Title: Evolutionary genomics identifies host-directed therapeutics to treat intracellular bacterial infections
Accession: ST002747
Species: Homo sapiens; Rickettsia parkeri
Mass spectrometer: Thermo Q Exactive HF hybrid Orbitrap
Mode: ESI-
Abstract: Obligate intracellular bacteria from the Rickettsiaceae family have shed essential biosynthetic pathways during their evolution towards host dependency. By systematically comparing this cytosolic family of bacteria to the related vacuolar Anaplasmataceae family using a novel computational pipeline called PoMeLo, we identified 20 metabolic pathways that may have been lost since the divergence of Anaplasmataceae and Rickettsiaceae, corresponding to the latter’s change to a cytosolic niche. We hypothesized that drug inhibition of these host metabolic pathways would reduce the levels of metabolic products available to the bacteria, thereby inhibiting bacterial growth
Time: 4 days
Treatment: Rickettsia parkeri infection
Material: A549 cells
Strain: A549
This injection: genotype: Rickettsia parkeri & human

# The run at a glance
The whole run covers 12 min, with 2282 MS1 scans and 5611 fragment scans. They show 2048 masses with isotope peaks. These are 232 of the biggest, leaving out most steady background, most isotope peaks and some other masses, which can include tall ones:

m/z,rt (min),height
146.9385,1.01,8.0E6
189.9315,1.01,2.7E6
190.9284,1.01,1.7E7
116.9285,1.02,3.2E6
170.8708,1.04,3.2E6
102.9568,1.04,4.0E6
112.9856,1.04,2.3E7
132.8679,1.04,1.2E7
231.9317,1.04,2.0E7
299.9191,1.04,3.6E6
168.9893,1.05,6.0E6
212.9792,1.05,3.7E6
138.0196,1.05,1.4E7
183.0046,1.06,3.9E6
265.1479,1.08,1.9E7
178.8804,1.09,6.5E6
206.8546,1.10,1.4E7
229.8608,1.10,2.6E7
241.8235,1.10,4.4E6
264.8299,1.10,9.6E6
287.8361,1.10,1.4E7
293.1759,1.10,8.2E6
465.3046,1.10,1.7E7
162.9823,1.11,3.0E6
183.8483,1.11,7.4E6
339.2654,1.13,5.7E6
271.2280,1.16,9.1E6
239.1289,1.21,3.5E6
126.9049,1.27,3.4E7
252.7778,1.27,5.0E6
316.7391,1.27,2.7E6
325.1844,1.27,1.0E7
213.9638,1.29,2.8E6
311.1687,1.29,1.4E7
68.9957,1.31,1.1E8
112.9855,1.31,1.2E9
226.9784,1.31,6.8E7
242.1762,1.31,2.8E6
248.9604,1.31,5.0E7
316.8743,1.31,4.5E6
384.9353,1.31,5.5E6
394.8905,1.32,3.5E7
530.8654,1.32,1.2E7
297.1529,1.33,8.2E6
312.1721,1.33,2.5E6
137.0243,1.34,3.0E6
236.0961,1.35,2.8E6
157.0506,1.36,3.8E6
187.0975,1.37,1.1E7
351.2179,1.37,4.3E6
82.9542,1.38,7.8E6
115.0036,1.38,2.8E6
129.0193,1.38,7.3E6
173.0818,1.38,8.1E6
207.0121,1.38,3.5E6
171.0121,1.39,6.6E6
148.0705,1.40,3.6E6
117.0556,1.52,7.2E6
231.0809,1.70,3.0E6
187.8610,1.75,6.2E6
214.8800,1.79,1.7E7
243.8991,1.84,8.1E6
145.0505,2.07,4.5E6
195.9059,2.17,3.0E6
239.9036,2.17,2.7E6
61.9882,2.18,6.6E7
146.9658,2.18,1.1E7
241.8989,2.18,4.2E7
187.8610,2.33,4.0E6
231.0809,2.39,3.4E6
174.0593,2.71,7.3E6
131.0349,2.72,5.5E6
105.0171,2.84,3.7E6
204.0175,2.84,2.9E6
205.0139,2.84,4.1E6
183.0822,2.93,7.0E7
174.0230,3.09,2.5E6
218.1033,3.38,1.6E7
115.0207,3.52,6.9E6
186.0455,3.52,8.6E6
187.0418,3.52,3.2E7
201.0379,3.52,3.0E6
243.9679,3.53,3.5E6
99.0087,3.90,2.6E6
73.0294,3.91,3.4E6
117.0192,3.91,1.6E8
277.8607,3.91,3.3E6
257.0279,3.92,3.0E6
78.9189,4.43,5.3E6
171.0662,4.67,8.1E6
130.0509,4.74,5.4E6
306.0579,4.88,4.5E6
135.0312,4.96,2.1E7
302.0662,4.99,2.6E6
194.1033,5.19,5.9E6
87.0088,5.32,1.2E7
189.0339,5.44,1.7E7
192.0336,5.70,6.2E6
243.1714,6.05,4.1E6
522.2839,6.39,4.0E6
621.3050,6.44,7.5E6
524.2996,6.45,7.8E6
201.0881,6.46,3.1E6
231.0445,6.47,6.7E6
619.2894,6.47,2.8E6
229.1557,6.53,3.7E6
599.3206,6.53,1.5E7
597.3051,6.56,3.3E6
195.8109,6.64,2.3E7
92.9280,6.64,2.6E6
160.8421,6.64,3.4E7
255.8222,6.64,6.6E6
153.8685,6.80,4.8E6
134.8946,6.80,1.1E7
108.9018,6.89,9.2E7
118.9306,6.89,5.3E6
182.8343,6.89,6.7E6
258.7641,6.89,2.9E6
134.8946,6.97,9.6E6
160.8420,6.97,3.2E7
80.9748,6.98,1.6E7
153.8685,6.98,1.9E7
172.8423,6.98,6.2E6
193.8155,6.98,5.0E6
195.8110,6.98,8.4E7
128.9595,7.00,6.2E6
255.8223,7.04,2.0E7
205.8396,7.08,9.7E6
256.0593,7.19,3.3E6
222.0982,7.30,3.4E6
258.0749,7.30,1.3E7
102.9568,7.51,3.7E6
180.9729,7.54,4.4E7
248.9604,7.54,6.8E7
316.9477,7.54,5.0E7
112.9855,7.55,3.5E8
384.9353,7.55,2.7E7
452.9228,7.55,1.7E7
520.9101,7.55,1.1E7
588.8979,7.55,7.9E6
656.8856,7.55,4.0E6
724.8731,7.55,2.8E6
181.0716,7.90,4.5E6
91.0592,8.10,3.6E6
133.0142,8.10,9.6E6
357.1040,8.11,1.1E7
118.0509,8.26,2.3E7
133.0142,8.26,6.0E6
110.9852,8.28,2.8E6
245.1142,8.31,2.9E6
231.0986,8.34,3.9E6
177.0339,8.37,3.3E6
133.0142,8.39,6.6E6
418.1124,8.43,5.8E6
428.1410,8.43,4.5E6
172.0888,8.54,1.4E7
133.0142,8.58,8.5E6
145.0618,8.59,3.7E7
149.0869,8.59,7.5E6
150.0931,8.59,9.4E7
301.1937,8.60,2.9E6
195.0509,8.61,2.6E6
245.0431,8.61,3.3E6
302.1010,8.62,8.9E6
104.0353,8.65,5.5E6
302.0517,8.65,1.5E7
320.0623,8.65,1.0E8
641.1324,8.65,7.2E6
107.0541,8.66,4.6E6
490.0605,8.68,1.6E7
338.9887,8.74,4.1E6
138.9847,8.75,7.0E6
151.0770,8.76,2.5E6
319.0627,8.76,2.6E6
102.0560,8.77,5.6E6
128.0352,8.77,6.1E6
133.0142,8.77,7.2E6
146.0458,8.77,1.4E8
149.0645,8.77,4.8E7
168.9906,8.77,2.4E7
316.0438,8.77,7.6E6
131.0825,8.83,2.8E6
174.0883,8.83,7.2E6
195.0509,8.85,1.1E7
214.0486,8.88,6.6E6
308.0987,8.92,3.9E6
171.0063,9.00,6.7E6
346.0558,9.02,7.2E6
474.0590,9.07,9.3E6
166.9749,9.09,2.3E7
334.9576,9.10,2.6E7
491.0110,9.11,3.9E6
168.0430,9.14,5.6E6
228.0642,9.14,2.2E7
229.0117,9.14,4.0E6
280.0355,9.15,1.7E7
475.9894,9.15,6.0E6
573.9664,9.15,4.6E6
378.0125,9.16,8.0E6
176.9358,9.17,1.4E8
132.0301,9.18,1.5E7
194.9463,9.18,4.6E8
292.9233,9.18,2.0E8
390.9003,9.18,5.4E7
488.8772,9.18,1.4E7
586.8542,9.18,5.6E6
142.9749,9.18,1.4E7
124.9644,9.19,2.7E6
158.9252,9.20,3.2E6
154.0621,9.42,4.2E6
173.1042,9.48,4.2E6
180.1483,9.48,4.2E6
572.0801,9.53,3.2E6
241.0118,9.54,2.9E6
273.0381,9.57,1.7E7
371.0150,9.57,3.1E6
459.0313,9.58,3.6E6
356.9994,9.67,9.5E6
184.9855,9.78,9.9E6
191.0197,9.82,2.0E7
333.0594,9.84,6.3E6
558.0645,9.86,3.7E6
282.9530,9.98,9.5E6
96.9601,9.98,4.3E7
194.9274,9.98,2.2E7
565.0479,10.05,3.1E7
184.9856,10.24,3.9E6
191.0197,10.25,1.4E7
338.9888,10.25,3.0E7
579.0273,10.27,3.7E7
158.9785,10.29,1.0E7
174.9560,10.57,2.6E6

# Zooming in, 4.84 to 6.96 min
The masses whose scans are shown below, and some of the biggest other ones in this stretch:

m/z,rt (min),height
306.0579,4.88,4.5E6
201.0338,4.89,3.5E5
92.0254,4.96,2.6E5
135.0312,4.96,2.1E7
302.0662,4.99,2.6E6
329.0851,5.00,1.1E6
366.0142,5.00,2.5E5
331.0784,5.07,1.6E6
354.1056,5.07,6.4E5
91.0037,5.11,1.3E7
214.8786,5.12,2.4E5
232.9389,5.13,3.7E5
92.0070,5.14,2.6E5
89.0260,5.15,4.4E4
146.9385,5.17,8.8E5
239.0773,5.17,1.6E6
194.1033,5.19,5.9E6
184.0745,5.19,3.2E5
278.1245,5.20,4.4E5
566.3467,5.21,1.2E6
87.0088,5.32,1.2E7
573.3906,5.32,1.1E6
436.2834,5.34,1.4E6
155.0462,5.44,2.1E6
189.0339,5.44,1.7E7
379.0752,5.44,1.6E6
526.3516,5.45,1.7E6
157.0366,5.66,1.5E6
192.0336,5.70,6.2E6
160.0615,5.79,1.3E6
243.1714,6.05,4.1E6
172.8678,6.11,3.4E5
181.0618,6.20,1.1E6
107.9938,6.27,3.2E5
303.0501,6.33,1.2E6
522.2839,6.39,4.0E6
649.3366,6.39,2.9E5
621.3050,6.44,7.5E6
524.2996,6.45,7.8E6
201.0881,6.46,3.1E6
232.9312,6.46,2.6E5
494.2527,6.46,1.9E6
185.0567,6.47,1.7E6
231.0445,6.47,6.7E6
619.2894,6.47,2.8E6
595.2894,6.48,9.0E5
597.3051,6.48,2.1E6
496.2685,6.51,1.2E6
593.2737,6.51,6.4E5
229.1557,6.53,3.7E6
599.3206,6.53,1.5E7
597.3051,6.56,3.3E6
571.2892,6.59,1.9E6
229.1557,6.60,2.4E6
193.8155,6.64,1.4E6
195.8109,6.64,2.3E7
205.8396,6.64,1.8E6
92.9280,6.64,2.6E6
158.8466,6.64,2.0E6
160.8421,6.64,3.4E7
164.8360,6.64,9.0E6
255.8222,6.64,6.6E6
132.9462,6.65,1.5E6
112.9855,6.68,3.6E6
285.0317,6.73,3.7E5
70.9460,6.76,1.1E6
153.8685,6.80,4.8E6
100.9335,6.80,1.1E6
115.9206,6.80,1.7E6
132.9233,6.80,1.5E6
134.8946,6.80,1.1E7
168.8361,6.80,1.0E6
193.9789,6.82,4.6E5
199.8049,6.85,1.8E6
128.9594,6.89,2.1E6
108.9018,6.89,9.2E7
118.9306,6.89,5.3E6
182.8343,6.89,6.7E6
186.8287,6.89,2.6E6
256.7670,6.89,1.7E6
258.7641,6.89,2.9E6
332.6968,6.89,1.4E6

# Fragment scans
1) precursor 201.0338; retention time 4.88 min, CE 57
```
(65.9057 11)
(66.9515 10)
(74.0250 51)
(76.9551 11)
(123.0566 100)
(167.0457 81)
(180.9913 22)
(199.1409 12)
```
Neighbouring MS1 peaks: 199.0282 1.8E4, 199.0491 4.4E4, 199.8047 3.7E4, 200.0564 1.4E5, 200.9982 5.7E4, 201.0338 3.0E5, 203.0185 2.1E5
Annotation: Ion formula C7H9N2O3S-; adduct and structure open. Class: Carboxylic acids and derivatives.
Assigned peaks: 74.0250 C2H4NO2- loss of C5H5NOS; 123.0566 C6H7N2O- loss of CH2O2S; 167.0457 C7H7N2O3- loss of H2S

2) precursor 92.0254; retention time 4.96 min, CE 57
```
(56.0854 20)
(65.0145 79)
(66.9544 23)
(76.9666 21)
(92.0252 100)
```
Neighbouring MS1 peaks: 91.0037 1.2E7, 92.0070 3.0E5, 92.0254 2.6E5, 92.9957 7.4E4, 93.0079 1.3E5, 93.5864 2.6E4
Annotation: Ion C4H2N3-, likely [M-H]- of C4H3N3; structure open.
Possible structures for C4H3N3 [M-H]- (probability): 0.06 2-(aminomethylidene)propanedinitrile, N#CC(C#N)=CN; 0.04 1H-pyrazole-3-carbonitrile, N#Cc1cc[nH]n1; 0.90 not listed
Assigned peaks: 65.0145 C3HN2- loss of HCN; 92.0252 C4H2N3- (precursor)

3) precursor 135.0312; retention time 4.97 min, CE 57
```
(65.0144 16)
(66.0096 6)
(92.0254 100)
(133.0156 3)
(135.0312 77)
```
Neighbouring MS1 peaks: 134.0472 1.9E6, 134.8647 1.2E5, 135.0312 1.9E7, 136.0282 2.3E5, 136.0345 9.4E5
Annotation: Ion formula C5H3N4O-; adduct and structure open. Class: Imidazopyrimidines.
Assigned peaks: 65.0144 C3HN2- loss of C2H2N2O; 92.0254 C4H2N3- loss of HNCO; 135.0312 C5H3N4O- (precursor)

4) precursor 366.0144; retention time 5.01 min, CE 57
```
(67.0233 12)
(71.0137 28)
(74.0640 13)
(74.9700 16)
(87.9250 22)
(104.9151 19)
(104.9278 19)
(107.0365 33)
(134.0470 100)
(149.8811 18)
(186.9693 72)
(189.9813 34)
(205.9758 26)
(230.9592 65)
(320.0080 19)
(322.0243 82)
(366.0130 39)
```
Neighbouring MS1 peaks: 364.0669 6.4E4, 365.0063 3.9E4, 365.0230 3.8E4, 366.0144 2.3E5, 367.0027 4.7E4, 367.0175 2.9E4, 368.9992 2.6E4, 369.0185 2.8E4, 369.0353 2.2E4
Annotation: Precursor loses CO2 to 322.0243, CH2O2 to 320.0080, C6H8O6 to 189.9813. No formula scored well. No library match.

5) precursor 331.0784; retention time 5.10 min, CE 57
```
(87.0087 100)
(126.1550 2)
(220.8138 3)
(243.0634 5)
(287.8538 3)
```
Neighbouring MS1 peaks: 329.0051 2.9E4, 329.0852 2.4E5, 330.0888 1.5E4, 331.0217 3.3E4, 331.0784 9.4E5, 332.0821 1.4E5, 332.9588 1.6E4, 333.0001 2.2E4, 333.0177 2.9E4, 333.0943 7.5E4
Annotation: Tentative composition C12H15N2O9-.
Assigned peaks: 87.0087 C3H3O3-

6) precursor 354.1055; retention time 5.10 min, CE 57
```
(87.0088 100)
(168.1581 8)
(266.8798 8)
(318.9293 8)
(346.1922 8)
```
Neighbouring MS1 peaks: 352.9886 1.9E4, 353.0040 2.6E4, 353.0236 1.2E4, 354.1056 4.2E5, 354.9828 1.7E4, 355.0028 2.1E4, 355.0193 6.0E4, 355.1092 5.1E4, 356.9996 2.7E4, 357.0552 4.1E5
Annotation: No formula scored well. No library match.

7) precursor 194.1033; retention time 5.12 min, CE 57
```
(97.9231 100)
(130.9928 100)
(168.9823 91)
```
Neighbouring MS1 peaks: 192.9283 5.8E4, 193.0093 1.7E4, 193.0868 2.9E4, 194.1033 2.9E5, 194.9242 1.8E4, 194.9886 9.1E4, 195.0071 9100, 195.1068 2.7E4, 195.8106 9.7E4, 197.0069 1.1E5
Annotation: Tentative composition C7H16NO5-. Much of the strong signal is not assigned to this ion.

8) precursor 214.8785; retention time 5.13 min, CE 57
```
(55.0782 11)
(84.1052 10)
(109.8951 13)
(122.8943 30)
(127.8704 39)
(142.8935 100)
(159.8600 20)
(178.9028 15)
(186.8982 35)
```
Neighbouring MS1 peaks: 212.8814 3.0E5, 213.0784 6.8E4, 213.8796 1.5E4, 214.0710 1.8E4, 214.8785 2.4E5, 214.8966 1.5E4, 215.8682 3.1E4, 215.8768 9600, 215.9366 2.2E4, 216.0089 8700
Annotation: Reads as inorganic or metal-containing ion.

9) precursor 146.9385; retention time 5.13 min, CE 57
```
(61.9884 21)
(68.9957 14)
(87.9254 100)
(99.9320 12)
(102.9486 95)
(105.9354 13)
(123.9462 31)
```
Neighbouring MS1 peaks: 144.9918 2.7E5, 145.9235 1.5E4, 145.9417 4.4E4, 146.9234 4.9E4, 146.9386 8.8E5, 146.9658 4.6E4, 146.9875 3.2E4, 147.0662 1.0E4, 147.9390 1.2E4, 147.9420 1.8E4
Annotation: Reads as inorganic or metal-containing ion.

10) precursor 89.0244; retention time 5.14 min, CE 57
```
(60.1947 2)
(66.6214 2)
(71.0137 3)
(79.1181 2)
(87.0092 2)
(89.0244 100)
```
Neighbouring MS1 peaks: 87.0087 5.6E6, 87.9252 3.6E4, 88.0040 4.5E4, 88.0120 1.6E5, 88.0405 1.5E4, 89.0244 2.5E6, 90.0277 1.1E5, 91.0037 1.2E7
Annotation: Ion formula C3H5O3-; adduct and structure open. A better scan would help confirm this.

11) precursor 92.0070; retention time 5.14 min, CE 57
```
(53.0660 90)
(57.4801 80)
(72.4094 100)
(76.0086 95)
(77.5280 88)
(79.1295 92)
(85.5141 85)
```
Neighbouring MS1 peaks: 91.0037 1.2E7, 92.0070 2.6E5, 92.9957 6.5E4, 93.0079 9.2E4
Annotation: Tentative composition C2H3O4-. The selected precursor is its M+1 isotope peak.

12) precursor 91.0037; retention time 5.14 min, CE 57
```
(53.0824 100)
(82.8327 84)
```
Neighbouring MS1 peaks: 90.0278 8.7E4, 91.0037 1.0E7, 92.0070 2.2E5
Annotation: Tentative composition C2H3O4-. A better scan would help confirm this. Much of the strong signal is not assigned to this ion.

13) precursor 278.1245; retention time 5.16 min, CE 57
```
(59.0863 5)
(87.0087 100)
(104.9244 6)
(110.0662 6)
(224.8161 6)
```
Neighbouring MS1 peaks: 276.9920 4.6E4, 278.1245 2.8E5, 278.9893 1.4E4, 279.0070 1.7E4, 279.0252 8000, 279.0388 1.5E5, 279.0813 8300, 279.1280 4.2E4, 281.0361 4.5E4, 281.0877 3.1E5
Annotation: Ion formula C11H20NO7-; adduct and structure open.
Assigned peaks: 59.0863 C4H11-; 87.0087 C3H3O3- loss of C8H17NO4

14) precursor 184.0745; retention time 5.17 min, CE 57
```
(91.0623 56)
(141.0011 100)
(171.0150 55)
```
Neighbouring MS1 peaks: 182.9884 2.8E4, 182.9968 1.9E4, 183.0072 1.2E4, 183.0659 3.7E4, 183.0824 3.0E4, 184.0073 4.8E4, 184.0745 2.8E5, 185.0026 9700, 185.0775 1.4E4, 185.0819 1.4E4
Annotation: Tentative composition C5H15NO4P-. Much of the strong signal is not assigned to this ion.

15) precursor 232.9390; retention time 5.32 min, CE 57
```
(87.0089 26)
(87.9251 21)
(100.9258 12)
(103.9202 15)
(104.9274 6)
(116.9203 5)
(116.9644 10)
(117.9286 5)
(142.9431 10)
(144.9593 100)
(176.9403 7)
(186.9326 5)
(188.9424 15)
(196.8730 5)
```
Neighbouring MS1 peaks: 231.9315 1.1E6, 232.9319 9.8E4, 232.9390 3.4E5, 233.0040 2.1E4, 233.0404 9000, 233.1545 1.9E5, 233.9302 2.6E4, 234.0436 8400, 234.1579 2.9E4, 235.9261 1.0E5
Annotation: Reads as inorganic or metal-containing ion.

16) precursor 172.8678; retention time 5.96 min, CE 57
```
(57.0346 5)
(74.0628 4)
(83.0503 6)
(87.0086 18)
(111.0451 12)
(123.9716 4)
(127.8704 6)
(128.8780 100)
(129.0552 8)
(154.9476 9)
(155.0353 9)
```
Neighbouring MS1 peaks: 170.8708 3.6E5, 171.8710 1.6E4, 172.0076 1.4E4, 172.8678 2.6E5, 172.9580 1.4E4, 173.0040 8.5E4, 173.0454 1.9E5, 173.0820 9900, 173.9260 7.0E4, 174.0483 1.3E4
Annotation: Precursor loses CO2 to 128.8780. No formula scored well. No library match. The spectrum may be mixed.

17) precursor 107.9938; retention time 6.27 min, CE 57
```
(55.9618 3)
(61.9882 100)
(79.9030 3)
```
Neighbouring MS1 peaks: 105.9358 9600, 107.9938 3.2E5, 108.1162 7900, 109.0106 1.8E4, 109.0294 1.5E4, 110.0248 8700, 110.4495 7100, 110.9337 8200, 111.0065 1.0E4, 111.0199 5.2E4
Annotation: Ion formula CH2NO5-; adduct and structure open.

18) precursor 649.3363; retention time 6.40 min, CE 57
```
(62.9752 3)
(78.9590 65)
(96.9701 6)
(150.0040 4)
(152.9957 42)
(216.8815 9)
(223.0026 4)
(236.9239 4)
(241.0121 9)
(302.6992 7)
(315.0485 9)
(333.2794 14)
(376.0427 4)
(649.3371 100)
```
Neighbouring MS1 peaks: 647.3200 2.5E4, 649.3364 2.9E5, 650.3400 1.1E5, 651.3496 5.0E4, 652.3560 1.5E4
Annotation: Fragments are those of a lysophosphatidylinositol. Mass fits LPI 22:3, C31H55O12P, as [M-H]-.
Assigned peaks: 78.9590 O3P-; 96.9701 H2O4P-; 152.9957 C3H6O5P-; 241.0121 C6H10O8P-; 315.0485 C9H16O10P-; 333.2794 C22H37O2-; 649.3371 C31H54O12P- (precursor)

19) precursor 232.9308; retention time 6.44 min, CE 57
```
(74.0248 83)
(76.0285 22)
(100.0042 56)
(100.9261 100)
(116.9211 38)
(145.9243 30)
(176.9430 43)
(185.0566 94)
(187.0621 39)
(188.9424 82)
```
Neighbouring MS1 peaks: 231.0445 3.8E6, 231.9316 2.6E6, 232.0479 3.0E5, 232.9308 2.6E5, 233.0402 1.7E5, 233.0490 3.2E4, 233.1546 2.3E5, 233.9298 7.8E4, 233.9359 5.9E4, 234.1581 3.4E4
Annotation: No formula scored well. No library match. The spectrum may be mixed.

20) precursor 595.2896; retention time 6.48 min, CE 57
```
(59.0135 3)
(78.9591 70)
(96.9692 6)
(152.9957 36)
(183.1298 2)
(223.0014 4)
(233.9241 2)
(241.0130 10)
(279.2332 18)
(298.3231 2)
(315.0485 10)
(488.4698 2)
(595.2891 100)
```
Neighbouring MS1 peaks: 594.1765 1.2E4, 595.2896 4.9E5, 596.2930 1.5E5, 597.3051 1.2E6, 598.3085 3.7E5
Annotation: Lipid: LPI 18:2 (C27H49O12P, [M-H]-).
Assigned peaks: 59.0135 C2H3O2-; 78.9591 O3P-; 96.9692 H2O4P-; 152.9957 C3H6O5P-; 223.0014 C6H8O7P-; 279.2332 C18H31O2-; 315.0485 C9H16O10P-; 595.2891 C27H48O12P- (precursor)

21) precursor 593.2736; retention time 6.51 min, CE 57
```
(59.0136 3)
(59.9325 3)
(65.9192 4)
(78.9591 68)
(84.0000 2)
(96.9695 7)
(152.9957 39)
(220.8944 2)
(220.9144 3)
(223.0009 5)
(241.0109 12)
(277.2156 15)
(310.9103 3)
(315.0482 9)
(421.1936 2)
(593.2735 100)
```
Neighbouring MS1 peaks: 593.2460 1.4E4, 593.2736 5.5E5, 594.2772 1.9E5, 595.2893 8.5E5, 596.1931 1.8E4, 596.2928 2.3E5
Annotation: Fragments are those of a lysophosphatidylinositol. Mass fits LPI 18:3, C27H47O12P, as [M-H]-. The chain is known only by its carbons and double bonds.
Assigned peaks: 59.0136 C2H3O2-; 78.9591 O3P-; 96.9695 H2O4P-; 152.9957 C3H6O5P-; 223.0009 C6H8O7P-; 241.0109 C6H10O8P-; 315.0482 C9H16O10P-; 593.2735 C27H46O12P- (precursor)

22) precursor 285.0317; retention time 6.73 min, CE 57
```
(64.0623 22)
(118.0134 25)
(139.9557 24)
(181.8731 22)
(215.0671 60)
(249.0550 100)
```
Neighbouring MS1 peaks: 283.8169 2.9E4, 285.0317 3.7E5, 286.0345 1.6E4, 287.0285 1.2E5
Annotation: Ion C8H14ClN2O5S-, likely [M+Cl]- of C8H14N2O5S; structure open. Class: Carboxylic acids and derivatives. This ion alone may not settle the call.
Assigned peaks: 215.0671 C8H11N2O5-; 249.0550 C8H13N2O5S- loss of HCl

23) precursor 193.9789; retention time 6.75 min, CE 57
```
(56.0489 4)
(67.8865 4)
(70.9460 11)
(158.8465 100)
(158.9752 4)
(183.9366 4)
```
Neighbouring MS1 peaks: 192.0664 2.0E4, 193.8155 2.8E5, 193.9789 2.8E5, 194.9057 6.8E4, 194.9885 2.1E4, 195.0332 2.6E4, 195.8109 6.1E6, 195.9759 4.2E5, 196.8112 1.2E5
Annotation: Reads as inorganic or metal-containing ion. The spectrum may be mixed.

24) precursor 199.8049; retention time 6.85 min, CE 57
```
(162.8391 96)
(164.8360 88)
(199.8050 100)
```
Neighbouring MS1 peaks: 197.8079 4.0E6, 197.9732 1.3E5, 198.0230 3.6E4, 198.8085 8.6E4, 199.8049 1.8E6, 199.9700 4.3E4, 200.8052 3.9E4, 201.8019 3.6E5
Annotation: Reads as inorganic or metal-containing ion. A better scan would help confirm this.

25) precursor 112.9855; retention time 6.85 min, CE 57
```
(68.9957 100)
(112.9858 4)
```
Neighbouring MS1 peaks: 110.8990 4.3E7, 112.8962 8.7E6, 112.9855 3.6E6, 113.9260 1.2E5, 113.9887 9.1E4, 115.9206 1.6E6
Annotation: Tentatively Trifluoroacetic acid, O=C(O)C(F)(F)F (C2HF3O2, [M-H]-). Class: Carboxylic acids and derivatives. A better scan would help confirm this. The spectrum may be mixed.
Possible structures for C2HF3O2 [M-H]- (probability): 0.54 Trifluoroacetic acid, O=C(O)C(F)(F)F; 0.10 2,2-difluoro-2-hydroxyacetyl fluoride, O=C(F)C(O)(F)F; 0.05 3,3,4-trifluorodioxetane, FC1OOC1(F)F; 0.31 not listed
Assigned peaks: 68.9957 CF3- loss of CO2; 112.9858 C2F3O2- (precursor)

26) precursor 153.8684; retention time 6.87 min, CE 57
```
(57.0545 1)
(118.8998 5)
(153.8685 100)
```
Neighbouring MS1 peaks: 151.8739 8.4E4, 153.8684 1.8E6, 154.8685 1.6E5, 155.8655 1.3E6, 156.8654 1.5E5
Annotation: Reads as inorganic or metal-containing ion. A better scan would help confirm this.

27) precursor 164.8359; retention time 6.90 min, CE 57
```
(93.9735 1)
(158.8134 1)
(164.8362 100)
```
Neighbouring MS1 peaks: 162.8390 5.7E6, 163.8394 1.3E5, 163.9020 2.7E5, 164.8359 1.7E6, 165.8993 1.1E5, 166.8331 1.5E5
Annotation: Reads as inorganic or metal-containing ion. A better scan would help confirm this.

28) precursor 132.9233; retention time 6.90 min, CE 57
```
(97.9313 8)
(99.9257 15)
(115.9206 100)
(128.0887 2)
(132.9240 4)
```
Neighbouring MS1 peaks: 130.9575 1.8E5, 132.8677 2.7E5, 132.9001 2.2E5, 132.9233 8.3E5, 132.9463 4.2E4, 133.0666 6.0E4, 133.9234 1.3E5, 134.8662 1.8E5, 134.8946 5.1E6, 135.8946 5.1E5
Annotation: Reads as inorganic or metal-containing ion. A better scan would help confirm this.

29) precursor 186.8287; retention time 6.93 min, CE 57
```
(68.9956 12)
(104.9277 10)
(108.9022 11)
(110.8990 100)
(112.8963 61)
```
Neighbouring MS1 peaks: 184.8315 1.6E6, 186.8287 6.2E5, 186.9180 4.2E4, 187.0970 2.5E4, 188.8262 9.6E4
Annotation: Reads as inorganic or metal-containing ion.

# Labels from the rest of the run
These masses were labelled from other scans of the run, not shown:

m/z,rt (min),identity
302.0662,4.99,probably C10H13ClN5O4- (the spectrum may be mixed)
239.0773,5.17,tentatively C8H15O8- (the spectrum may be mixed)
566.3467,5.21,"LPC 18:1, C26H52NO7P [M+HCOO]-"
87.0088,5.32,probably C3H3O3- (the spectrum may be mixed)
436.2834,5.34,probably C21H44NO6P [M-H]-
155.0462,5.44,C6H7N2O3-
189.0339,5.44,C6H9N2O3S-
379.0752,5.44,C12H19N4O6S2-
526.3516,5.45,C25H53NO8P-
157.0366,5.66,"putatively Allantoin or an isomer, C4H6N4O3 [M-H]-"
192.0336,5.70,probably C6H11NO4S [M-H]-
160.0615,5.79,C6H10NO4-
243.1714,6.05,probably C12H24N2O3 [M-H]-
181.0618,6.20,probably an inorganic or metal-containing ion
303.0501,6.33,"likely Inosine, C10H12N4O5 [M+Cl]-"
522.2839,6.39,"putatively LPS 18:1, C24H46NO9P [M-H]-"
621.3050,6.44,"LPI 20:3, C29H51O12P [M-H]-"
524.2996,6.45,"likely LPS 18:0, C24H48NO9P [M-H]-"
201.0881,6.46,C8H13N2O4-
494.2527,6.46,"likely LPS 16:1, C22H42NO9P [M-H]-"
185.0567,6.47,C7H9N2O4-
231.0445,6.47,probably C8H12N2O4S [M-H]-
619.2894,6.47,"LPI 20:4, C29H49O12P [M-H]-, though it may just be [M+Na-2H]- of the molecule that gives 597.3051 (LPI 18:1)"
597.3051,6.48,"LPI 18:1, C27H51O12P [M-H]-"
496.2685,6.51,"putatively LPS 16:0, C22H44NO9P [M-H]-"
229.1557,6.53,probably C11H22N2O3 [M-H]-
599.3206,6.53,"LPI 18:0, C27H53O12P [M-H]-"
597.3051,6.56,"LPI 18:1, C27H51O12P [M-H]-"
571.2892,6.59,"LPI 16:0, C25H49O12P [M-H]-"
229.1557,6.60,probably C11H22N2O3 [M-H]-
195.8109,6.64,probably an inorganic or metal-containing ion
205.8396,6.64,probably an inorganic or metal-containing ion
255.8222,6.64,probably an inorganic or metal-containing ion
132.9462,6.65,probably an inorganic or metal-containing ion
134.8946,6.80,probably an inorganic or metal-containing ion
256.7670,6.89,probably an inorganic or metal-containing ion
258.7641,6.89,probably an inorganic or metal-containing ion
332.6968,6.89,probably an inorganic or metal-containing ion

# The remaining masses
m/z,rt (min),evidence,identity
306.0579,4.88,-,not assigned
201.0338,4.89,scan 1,C7H9N2O3S-
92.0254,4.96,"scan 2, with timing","C4H2N3-, probably an in-source fragment of the molecule that gives 135.0312 (C5H3N4O-)"
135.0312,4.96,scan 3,C5H3N4O-
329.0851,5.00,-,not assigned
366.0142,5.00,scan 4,not assigned
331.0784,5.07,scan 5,tentatively C12H15N2O9-
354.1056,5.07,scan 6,not assigned
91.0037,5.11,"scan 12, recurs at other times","tentatively C2H3O4- (the spectrum may be mixed) (perhaps background, or a peak's tail)"
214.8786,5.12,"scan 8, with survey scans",probably an isotope peak of 212.8814
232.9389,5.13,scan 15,probably an inorganic or metal-containing ion
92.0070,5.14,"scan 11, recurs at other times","perhaps an isotope peak of C2H3O4- (perhaps background, or a peak's tail)"
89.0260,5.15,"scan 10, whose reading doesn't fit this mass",not assigned
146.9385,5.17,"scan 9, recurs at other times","probably an inorganic or metal-containing ion (perhaps background, or a peak's tail)"
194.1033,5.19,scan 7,tentatively C7H16NO5- (the spectrum may be mixed)
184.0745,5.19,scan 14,tentatively C5H15NO4P- (the spectrum may be mixed)
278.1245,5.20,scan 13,C11H20NO7-
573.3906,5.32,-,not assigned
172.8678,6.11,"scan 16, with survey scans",probably an isotope peak of 170.8707
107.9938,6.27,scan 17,CH2NO5-
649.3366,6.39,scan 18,"LPI 22:3, C31H55O12P [M-H]-"
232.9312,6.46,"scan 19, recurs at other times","not assigned (perhaps background, or a peak's tail)"
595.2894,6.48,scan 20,"LPI 18:2, C27H49O12P [M-H]-"
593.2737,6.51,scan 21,"LPI 18:3, C27H47O12P [M-H]-"
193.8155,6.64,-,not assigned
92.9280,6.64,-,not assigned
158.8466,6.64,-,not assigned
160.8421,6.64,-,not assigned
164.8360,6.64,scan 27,probably an inorganic or metal-containing ion
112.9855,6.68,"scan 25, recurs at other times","tentatively Trifluoroacetic acid, C2HF3O2 [M-H]- (the spectrum may be mixed), usually a lab contaminant (perhaps background, or a peak's tail)"
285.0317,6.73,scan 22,probably C8H14N2O5S [M+Cl]-
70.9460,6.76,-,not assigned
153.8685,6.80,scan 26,probably an inorganic or metal-containing ion
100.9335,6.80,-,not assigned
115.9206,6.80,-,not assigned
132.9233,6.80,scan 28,probably an inorganic or metal-containing ion
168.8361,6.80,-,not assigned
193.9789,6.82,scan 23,probably an inorganic or metal-containing ion
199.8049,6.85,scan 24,probably an inorganic or metal-containing ion
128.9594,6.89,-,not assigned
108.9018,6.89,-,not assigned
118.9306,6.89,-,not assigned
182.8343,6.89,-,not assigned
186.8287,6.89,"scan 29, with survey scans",probably an isotope peak of 184.8315